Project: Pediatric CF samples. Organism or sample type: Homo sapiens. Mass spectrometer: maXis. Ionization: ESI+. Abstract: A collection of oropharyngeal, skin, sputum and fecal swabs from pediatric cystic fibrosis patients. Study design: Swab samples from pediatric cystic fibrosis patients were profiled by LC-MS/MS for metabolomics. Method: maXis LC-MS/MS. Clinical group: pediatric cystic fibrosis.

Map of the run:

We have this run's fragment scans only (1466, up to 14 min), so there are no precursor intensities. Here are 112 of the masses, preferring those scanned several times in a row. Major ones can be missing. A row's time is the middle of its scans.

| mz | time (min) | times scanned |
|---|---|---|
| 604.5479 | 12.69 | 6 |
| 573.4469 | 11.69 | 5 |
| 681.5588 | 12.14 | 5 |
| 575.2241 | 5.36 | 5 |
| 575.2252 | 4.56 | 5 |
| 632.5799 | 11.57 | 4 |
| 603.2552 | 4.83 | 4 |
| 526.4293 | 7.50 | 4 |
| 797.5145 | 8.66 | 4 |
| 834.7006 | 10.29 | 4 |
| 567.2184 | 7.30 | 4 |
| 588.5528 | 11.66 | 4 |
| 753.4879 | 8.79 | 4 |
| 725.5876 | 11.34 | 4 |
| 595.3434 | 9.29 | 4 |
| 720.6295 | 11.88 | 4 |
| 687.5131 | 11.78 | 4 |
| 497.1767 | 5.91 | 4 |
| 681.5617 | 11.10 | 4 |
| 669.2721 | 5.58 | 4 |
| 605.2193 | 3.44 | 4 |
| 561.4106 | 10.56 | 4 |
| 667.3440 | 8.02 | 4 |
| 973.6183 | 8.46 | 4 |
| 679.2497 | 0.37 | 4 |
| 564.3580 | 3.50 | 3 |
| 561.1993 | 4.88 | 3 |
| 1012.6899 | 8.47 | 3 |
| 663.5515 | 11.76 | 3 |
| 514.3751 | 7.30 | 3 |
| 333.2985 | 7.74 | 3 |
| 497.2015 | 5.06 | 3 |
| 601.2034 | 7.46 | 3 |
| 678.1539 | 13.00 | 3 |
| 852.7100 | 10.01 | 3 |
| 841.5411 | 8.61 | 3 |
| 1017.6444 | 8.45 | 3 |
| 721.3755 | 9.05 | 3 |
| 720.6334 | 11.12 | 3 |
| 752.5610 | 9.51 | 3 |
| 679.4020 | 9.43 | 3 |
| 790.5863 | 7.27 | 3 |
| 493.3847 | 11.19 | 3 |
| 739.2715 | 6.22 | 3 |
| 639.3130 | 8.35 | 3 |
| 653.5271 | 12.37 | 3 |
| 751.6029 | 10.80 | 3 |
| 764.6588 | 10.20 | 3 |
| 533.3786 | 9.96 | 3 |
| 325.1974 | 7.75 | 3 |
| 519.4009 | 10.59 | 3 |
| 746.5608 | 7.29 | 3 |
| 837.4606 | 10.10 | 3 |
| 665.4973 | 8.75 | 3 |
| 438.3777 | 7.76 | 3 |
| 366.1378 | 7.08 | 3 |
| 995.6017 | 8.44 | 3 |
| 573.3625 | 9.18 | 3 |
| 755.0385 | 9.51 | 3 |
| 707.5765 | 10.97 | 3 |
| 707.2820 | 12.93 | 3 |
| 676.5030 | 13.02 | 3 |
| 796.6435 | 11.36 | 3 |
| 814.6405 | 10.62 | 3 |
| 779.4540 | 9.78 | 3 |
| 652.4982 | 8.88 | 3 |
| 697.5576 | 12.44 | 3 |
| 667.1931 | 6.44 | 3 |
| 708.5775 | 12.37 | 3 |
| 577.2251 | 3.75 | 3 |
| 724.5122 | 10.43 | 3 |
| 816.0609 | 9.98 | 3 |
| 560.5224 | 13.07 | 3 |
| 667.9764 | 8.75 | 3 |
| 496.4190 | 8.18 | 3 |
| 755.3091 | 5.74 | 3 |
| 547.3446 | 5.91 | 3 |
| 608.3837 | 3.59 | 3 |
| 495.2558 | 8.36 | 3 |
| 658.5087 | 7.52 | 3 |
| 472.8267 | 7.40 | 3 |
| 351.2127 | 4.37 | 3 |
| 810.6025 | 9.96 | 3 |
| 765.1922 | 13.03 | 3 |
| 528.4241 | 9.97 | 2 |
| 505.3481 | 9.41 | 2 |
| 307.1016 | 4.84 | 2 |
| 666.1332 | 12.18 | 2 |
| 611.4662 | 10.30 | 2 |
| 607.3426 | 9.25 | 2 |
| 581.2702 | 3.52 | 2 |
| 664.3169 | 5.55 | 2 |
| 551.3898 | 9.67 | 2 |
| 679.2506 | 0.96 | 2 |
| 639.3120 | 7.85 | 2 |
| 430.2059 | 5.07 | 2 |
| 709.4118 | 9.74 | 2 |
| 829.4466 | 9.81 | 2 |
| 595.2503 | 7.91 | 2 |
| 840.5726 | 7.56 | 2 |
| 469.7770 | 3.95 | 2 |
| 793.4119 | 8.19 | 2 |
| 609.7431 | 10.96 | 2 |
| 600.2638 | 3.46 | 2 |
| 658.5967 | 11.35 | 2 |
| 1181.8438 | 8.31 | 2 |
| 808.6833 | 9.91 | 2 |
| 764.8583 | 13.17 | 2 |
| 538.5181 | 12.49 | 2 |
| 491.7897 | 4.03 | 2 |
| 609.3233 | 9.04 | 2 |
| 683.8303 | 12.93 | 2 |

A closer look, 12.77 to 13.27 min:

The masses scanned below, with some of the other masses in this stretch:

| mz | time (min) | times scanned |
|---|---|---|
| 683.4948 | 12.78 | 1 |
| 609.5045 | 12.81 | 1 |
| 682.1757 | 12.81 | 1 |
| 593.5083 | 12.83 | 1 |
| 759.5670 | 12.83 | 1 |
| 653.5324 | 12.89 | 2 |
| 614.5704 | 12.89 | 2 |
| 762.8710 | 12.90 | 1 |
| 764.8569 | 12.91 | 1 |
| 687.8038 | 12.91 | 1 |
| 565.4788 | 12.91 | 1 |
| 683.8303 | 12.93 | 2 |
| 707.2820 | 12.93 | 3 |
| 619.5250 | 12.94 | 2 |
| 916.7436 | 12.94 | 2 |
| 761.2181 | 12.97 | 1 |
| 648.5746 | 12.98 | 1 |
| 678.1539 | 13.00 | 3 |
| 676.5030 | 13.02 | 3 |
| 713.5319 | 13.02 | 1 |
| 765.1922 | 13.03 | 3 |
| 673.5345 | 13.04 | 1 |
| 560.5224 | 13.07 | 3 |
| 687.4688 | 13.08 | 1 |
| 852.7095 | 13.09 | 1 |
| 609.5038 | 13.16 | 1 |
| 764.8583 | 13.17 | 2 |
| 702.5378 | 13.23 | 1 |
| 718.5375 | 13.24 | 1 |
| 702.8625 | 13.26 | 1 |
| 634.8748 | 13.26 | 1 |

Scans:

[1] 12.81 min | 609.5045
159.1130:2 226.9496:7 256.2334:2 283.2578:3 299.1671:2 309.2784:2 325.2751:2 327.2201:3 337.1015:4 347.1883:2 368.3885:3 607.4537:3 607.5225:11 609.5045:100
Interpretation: Best ion formula, uncertain: C37H69O6+. A better scan would help confirm this.

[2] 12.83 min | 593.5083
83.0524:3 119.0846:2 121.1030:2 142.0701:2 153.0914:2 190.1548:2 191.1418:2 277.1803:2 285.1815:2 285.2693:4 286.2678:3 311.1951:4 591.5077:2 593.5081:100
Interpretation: Best ion formula, uncertain: C35H70NaO5+. Another ion of the same compound would help confirm this.

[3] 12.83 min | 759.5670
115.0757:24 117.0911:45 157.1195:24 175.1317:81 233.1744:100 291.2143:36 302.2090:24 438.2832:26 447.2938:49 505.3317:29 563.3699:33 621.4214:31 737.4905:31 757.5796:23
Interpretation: By mass alone: 117.0911 C6H13O2+, 115.0757 C6H11O2+. No formula scored well. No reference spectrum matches.

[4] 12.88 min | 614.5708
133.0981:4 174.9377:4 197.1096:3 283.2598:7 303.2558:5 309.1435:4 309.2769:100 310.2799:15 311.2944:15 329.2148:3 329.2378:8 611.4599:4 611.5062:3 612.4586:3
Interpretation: Ion C37H76NO5+, likely [M+NH4]+ of C37H72O5; structure open. (p = 0.79).
Peak assignments: 309.2769 = C20H37O2+; 311.2944 = C20H39O2+

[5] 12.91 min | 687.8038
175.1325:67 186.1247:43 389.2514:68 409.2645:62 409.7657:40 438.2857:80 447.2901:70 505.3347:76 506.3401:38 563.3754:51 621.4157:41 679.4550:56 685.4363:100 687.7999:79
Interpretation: No formula scored well. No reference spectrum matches.

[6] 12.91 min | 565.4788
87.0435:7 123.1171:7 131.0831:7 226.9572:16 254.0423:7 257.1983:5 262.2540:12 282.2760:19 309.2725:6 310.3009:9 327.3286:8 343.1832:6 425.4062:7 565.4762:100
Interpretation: The ion is C33H66NaO5+. Another ion of the same compound would help confirm this.

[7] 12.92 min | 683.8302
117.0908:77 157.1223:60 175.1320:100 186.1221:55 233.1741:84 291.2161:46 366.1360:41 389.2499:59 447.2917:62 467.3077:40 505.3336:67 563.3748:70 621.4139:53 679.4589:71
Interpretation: By mass alone: 157.1223 C9H17O2+, 117.0908 C6H13O2+. No formula scored well. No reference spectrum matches.

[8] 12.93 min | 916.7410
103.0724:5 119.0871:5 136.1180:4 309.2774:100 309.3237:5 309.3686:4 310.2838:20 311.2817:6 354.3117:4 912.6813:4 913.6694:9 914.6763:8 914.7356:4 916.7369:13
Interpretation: Best ion formula, uncertain: C59H98NO6+.
Peak assignments: 309.2774 = C20H37O2+; 916.7369 = precursor

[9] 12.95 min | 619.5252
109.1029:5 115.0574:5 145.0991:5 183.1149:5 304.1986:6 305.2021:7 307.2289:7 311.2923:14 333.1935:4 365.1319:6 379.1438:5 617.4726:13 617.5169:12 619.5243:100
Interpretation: Appears at about the same time as scan 4, and together they fit one molecule, C37H72O5, as [M+NH4]+ there and [M+Na]+ here. Without that clue: Best ion formula, uncertain: C39H71O5+. A better scan would help confirm this.

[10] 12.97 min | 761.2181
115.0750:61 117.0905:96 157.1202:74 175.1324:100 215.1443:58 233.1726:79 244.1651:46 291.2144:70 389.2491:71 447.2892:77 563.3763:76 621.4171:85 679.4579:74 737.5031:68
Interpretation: By mass alone: 115.0750 C6H11O2+. No formula scored well. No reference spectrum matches.

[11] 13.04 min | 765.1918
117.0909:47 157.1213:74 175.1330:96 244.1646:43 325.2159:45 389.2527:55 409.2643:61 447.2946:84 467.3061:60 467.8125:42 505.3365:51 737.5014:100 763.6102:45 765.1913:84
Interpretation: By mass alone: 117.0909 C6H13O2+. No formula scored well. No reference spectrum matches.

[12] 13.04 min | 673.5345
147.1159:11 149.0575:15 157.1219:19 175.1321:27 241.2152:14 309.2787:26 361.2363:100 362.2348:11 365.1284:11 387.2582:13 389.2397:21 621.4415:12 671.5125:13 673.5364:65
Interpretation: By mass alone: 157.1219 C9H17O2+, 147.1159 C11H15+. No formula scored well. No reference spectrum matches.

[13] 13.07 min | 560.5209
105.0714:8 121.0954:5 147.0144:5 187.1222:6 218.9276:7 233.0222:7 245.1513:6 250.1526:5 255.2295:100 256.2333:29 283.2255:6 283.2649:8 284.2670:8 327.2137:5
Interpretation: Best ion formula, uncertain: C33H70NO5+. A better scan would help confirm this.

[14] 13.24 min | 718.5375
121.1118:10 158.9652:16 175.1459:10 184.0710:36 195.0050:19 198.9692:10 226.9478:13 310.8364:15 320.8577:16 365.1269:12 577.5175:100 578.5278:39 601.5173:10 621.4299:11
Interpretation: The ion is C39H77NO8P+. (p = 0.99). Likely class: Glycerophospholipids.
Peak assignments: 195.0050 = C5H8O6P+; 577.5175 = C37H69O4+; 578.5278 = C33H73NO4P+

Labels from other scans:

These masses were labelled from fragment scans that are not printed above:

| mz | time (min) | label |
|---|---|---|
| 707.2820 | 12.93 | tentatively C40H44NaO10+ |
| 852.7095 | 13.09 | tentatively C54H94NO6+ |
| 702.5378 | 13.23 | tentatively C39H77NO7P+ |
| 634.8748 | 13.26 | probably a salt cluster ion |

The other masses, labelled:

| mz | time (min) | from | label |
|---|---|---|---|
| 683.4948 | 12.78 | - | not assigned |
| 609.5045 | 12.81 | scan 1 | tentatively C37H69O6+ |
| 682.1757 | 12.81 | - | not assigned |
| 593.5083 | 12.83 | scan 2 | tentatively C35H70NaO5+ |
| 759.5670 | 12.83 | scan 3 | not assigned |
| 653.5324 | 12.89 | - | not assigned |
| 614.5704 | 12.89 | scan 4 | probably C37H72O5 [M+NH4]+ |
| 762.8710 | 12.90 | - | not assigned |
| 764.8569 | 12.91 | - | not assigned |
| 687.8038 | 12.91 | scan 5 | not assigned |
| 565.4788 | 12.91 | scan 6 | probably C33H66NaO5+ |
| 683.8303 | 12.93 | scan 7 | not assigned |
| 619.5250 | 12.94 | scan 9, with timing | tentatively C39H71O5+, though it may just be [M+Na]+ of the molecule that gives 614.5704 (C37H72O5) |
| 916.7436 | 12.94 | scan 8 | tentatively C59H98NO6+ |
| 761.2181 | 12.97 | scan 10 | not assigned |
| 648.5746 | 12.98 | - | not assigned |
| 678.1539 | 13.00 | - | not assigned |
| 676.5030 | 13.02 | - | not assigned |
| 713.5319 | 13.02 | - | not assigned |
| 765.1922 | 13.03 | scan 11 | not assigned |
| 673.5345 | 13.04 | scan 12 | not assigned |
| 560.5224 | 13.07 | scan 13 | tentatively C33H70NO5+ |
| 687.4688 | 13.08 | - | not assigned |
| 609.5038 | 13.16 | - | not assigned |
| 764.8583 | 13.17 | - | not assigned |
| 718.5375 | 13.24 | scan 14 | C39H77NO8P+ |
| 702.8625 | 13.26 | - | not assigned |